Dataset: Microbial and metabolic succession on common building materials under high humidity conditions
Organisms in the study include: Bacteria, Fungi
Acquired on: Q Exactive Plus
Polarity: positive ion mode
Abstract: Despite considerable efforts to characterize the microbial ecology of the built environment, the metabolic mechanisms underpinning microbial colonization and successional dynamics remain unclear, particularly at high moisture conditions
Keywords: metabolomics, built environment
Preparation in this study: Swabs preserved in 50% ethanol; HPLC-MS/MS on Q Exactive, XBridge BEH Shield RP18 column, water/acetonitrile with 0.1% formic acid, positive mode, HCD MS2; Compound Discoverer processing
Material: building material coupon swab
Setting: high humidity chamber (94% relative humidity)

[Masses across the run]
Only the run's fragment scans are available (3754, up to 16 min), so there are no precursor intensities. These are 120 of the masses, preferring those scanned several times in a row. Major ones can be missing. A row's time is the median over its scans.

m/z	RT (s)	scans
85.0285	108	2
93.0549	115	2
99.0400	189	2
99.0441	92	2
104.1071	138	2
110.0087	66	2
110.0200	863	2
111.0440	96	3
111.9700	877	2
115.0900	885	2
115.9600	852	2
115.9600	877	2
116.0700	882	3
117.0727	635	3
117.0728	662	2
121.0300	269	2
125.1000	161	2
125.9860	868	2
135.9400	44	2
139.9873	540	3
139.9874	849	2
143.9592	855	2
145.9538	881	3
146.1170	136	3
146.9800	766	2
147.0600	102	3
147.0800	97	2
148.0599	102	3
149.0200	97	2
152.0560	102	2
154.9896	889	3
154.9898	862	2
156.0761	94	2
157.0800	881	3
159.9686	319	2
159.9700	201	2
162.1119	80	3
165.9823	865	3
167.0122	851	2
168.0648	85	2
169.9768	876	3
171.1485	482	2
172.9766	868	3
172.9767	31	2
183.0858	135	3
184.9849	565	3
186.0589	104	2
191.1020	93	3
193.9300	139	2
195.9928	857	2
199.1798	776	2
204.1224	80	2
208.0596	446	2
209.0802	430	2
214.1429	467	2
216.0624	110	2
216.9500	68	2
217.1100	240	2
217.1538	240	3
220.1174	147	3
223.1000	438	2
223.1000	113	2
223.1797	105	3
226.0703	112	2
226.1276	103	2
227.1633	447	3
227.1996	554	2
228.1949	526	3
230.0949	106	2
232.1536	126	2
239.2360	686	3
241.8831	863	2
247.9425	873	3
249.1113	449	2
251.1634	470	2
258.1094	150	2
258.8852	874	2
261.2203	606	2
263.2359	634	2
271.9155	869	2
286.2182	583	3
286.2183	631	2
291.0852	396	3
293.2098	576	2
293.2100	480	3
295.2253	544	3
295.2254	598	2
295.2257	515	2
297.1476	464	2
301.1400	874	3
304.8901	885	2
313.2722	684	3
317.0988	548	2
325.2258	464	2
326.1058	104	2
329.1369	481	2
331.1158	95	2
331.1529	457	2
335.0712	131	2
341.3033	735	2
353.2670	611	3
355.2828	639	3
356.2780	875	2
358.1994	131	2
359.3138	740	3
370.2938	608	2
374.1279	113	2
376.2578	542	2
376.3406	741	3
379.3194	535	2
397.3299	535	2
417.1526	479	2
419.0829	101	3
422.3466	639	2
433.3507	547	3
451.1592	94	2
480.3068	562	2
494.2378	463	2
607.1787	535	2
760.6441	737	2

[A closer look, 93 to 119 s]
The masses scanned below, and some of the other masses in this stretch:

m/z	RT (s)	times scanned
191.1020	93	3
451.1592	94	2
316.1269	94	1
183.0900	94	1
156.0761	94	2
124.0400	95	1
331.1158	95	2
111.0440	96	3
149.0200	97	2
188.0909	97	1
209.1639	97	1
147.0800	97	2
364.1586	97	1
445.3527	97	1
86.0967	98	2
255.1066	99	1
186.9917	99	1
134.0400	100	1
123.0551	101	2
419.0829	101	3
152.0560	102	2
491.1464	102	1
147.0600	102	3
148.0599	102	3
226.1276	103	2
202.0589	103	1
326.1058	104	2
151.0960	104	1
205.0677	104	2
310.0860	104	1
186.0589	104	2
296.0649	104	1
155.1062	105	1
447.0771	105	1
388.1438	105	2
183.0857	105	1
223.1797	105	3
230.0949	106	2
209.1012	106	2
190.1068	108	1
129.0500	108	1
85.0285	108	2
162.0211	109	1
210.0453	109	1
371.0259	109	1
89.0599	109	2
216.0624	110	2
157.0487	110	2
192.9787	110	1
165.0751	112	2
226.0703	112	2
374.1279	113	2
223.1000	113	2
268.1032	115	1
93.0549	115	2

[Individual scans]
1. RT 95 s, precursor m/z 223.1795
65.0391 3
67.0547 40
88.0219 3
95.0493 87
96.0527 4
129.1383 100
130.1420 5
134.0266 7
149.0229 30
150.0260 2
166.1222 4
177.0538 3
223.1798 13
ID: Composition C13H23N2O+; not identified further.
Fragment ions:
  67.0547: C5H7+
  95.0493: C6H7O+
  129.1383: C7H17N2+ (loss of C6H6O)
  223.1798: C13H23N2O+ (precursor)

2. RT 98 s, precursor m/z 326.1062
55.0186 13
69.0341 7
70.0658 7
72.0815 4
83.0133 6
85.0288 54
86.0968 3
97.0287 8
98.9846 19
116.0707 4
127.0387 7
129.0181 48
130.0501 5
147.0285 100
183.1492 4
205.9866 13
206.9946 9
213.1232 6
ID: Ion C11H20NO10+, likely [M+NH4]+ of C11H16O10; structure open.
Fragment ions:
  55.0186: C3H3O+
  69.0341: C4H5O+
  83.0133: C4H3O2+
  85.0288: C4H5O2+
  97.0287: C5H5O2+
  127.0387: C6H7O3+
  129.0181: C5H5O4+
  147.0285: C5H7O5+

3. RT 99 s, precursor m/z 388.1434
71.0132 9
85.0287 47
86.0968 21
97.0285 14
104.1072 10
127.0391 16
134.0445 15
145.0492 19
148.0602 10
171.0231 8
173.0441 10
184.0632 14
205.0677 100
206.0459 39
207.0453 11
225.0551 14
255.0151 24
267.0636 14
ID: Ion formula probably C13H26NO12+.

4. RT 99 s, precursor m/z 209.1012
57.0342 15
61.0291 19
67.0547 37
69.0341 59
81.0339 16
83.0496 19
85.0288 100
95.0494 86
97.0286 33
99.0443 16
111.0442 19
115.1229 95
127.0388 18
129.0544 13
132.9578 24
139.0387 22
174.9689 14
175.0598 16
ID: Ion C8H17O6+, likely [M+H]+ of C8H16O6; structure open.
Fragment ions:
  57.0342: C3H5O+
  61.0291: C2H5O2+
  67.0547: C5H7+
  69.0341: C4H5O+
  81.0339: C5H5O+
  83.0496: C5H7O+
  85.0288: C4H5O2+
  95.0494: C6H7O+
  97.0286: C5H5O2+
  99.0443: C5H7O2+
  111.0442: C6H7O2+
  127.0388: C6H7O3+
  129.0544: C6H9O3+
  139.0387: C7H7O3+
  175.0598: C7H11O5+

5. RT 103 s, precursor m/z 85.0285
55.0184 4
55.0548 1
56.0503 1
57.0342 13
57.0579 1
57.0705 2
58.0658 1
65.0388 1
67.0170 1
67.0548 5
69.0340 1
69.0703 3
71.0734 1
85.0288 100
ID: Composition C4H5O2+; not identified further. Possibly formed in the source.
Fragment ions:
  55.0184: C3H3O+ (loss of CH2O)
  57.0342: C3H5O+ (loss of CO)
  67.0170: C4H3O+ (loss of H2O)
  85.0288: C4H5O2+ (precursor)

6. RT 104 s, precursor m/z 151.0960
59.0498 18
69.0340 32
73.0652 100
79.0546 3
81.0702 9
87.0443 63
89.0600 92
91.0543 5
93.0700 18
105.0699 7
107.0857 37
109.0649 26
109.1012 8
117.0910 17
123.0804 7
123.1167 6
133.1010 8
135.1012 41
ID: Composition C6H15O4+; not identified further. Class: Organooxygen compounds.
Fragment ions:
  59.0498: C3H7O+ (loss of C3H8O3)
  69.0340: C4H5O+
  73.0652: C4H9O+ (loss of C2H6O3)
  87.0443: C4H7O2+
  89.0600: C4H9O2+ (loss of C2H6O2)

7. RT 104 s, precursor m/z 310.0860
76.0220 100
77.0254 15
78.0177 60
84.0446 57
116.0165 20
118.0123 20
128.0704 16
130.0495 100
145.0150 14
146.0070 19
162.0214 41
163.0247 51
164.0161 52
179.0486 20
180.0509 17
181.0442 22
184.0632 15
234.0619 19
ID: Mass differences fit C5H7NO3 to 181.0442. Low-mass fragments fit 130.0495 C5H8NO3+, 84.0446 C4H6NO+. Possible markers: 84.0446 (glutamate or glutamine fragment). No confident formula. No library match.

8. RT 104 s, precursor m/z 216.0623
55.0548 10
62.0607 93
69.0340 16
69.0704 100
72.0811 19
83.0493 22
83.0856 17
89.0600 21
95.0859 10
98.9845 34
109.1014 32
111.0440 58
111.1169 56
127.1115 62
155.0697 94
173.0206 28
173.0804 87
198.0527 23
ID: [M+H]+ of C5H14NO6P; best candidate, uncertain: glycerol-3-phosphoethanolamine, NCCOP(=O)(O)OCC(O)CO.
Possible structures for C5H14NO6P [M+H]+ (probability):
  glycerol-3-phosphoethanolamine, NCCOP(=O)(O)OCC(O)CO, p=0.69
  other, p=0.31
Fragment ions:
  55.0548: C4H7+
  62.0607: C2H8NO+
  69.0340: C4H5O+
  69.0704: C5H9+
  72.0811: C4H10N+
  83.0493: C5H7O+
  89.0600: C4H9O2+
  98.9845: H4O4P+
  173.0206: C3H10O6P+ (loss of C2H5N)
  198.0527: C5H13NO5P+ (loss of H2O)

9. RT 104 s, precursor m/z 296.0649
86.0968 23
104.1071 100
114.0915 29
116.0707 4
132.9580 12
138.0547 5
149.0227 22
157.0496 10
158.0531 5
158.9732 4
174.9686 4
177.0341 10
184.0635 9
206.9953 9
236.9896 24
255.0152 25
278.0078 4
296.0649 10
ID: [M+K]+ of C8H20NO6P; best candidate, uncertain: Glycero-3-phosphocholine, C[N+](C)(C)CCOP(=O)([O-])OCC(O)CO. Class: Glycerophospholipids.
Possible structures for C8H20NO6P [M+K]+ (probability):
  Glycero-3-phosphocholine, C[N+](C)(C)CCOP(=O)([O-])OCC(O)CO, p=0.56
  other, p=0.44
Fragment ions:
  86.0968: C5H12N+
  104.1071: C5H14NO+
  114.0915: C6H12NO+
  116.0707: C5H10NO2+
  138.0547: C7H8NO2+
  296.0649: C8H20KNO6P+ (precursor)

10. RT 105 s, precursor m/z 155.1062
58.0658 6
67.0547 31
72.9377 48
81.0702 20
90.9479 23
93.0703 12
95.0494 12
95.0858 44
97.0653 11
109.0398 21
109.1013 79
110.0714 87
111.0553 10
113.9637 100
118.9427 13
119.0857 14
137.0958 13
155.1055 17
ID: Ion C9H15O2+, likely [M+H]+ of C9H14O2; structure open.

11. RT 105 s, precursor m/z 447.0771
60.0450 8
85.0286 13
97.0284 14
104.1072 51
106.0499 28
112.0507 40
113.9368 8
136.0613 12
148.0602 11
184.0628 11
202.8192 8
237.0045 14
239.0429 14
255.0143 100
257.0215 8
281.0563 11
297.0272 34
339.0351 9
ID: Low-mass fragments fit 106.0499 C3H8NO3+, 104.1072 C5H14NO+, 97.0284 C5H5O2+, 85.0286 C4H5O2+, 60.0450 C2H6NO+. Possible markers: 104.1072 (choline). No confident formula. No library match.

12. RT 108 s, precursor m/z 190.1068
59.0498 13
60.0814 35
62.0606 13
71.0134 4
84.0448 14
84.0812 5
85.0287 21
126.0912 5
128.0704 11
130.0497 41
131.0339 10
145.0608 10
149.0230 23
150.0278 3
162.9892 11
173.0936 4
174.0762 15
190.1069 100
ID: Composition C8H16NO4+; not identified further.
Fragment ions:
  59.0498: C3H7O+
  60.0814: C3H10N+
  62.0606: C2H8NO+
  71.0134: C3H3O2+
  84.0448: C4H6NO+
  84.0812: C5H10N+
  85.0287: C4H5O2+
  126.0912: C7H12NO+ (loss of CH2O2 + H2O)
  128.0704: C6H10NO2+ (loss of C2H6O2)
  130.0497: C5H8NO3+ (loss of C3H8O)
  131.0339: C5H7O4+ (loss of C3H9N)
  174.0762: C7H12NO4+ (loss of CH4)
  190.1069: C8H16NO4+ (precursor)

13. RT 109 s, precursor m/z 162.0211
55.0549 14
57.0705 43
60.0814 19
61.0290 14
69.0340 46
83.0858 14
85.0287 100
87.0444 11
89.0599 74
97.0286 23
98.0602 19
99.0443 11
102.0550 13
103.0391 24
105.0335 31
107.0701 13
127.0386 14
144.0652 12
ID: Ion formula probably C5H8NO3S+. Another ion of the same compound would help confirm this.
Fragment ions:
  55.0549: C4H7+
  61.0290: C2H5O2+
  69.0340: C4H5O+ (loss of CH3NO2S)
  85.0287: C4H5O2+ (loss of CH3NOS)
  87.0444: C4H7O2+ (loss of CHNOS)
  97.0286: C5H5O2+ (loss of H3NOS)
  98.0602: C5H8NO+ (loss of O2S)
  99.0443: C5H7O2+ (loss of HNOS)
  102.0550: C4H8NO2+ (loss of COS)
  103.0391: C4H7O3+ (loss of CHNS)

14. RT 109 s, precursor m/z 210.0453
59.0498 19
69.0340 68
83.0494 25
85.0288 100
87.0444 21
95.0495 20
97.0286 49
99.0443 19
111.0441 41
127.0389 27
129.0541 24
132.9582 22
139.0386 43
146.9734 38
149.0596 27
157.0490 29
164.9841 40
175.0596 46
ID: Low-mass fragments fit 99.0443 C5H7O2+, 87.0444 C4H7O2+, 85.0288 C4H5O2+, 83.0494 C5H7O+, 69.0340 C4H5O+, 59.0498 C3H7O+. No confident formula. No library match.

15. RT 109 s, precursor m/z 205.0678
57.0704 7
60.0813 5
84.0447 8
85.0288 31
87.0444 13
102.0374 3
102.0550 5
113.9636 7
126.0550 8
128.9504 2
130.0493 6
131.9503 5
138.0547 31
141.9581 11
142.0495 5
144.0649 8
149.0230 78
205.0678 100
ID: Ion formula probably C6H14NaO6+.

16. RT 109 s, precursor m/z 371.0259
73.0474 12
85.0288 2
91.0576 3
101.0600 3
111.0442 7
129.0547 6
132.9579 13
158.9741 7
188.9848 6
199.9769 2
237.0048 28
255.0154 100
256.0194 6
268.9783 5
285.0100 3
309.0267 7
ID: Low-mass fragments fit 129.0547 C6H9O3+, 111.0442 C6H7O2+. Ranked ion formulas (unconfirmed): C10H12N4NaO8S+ 0.17. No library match.

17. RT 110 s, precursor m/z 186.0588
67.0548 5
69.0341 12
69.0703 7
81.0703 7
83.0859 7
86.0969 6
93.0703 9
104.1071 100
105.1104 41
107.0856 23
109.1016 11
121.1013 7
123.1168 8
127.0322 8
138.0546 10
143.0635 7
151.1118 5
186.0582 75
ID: Low-mass fragments fit 107.0856 C8H11+, 93.0703 C7H9+, 83.0859 C6H11+, 81.0703 C6H9+, 69.0703 C5H9+, 69.0341 C4H5O+, 67.0548 C5H7+. No confident formula. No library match.

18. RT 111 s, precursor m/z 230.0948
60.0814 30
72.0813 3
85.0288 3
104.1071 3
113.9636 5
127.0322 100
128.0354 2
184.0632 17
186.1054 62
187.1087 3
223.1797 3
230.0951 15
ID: Composition C9H16N3O2S+; not identified further. Class: Carboxylic acids and derivatives.
Fragment ions:
  60.0814: C3H10N+
  113.9636: C3NO2S+
  127.0322: C5H7N2S+
  186.1054: C8H16N3S+ (loss of CO2)
  230.0951: C9H16N3O2S+ (precursor)

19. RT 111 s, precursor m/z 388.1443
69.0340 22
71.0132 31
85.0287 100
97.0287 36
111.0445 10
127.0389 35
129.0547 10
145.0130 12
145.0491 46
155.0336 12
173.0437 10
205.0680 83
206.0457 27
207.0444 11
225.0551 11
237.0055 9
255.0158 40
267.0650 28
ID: Ion C13H26NO12+, likely [M+NH4]+ of C13H22O12; structure open.
Fragment ions:
  69.0340: C4H5O+
  71.0132: C3H3O2+
  85.0287: C4H5O2+
  97.0287: C5H5O2+
  111.0445: C6H7O2+
  127.0389: C6H7O3+
  129.0547: C6H9O3+
  145.0130: C5H5O5+
  145.0491: C6H9O4+
  155.0336: C7H7O4+
  173.0437: C7H9O5+

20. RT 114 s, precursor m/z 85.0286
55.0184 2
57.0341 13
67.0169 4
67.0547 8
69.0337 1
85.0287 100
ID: Ion formula probably C4H5O2+.
Fragment ions:
  55.0184: C3H3O+ (loss of CH2O)
  57.0341: C3H5O+ (loss of CO)
  67.0169: C4H3O+ (loss of H2O)
  85.0287: C4H5O2+ (precursor)

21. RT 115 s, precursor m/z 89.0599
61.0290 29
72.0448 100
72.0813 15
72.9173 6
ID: Composition C4H9O2+; not identified further. A better scan would help confirm this. Much of the strong signal is not assigned to this ion.

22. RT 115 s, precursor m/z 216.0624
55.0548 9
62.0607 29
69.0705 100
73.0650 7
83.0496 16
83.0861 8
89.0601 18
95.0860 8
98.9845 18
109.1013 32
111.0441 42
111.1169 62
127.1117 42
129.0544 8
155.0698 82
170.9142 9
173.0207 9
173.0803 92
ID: [M+H]+ of C5H14NO6P; best candidate, uncertain: glycerol-3-phosphoethanolamine, NCCOP(=O)(O)OCC(O)CO.
Possible structures for C5H14NO6P [M+H]+ (probability):
  glycerol-3-phosphoethanolamine, NCCOP(=O)(O)OCC(O)CO, p=0.69
  other, p=0.31
Fragment ions:
  55.0548: C4H7+
  62.0607: C2H8NO+
  69.0705: C5H9+
  73.0650: C4H9O+
  83.0496: C5H7O+
  89.0601: C4H9O2+
  98.9845: H4O4P+
  173.0207: C3H10O6P+ (loss of C2H5N)

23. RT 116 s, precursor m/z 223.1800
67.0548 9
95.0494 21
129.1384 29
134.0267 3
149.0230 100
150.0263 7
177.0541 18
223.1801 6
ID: Composition C13H23N2O+; not identified further. A better scan would help confirm this. Much of the strong signal is not assigned to this ion.

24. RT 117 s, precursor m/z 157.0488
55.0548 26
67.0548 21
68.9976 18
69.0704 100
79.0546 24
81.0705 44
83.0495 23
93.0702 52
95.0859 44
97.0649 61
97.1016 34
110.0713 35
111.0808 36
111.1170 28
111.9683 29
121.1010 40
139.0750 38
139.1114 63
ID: Composition C7H9O4+; not identified further. A better scan would help confirm this.

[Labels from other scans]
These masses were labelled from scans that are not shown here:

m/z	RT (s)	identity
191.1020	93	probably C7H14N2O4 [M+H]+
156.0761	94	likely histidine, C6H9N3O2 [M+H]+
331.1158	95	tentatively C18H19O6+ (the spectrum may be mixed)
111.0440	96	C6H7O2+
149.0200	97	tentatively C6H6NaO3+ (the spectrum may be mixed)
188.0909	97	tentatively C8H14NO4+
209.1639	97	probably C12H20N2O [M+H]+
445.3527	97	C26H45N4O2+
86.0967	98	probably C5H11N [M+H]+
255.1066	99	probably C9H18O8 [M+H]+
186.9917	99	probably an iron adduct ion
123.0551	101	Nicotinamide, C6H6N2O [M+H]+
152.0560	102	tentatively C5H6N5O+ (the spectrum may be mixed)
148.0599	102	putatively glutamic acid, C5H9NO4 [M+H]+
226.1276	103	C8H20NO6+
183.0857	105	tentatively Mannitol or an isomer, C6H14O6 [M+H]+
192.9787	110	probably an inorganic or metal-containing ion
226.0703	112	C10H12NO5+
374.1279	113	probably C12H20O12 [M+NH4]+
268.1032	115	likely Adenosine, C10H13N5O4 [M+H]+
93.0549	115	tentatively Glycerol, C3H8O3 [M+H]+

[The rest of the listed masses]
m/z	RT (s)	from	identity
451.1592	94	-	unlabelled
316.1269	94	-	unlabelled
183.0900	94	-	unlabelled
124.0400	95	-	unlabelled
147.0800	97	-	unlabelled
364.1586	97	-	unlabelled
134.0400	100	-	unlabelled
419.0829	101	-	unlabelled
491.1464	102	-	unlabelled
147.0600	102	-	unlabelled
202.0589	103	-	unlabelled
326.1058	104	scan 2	probably C11H16O10 [M+NH4]+
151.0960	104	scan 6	C6H15O4+
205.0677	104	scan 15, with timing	probably [M+Na]+ of the molecule that gives 183.0857 (tentatively Mannitol or an isomer)
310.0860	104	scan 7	unlabelled
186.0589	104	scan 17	unlabelled
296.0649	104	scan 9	tentatively Glycero-3-phosphocholine, C8H20NO6P [M+K]+
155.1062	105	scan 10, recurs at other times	probably C9H14O2 [M+H]+ (perhaps background, or a peak's tail)
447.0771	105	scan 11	unlabelled
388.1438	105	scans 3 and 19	probably C13H22O12 [M+NH4]+
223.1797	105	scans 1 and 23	C13H23N2O+
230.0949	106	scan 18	C9H16N3O2S+
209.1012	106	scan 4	probably C8H16O6 [M+H]+
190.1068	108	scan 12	C8H16NO4+
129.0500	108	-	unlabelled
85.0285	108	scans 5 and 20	C4H5O2+
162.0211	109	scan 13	tentatively C5H8NO3S+
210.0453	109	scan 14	unlabelled
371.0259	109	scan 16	unlabelled
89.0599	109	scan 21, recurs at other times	probably C4H9O2+ (the spectrum may be mixed) (perhaps background, or a peak's tail)
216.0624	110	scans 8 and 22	tentatively glycerol-3-phosphoethanolamine, C5H14NO6P [M+H]+
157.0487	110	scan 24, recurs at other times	probably C7H9O4+ (perhaps background, or a peak's tail)
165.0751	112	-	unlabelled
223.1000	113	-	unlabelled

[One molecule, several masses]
- At 105 s, 2 masses probably come from one molecule, tentatively Mannitol or an isomer (C6H14O6): 183.0857 [M+H]+ and 205.0677 [M+Na]+.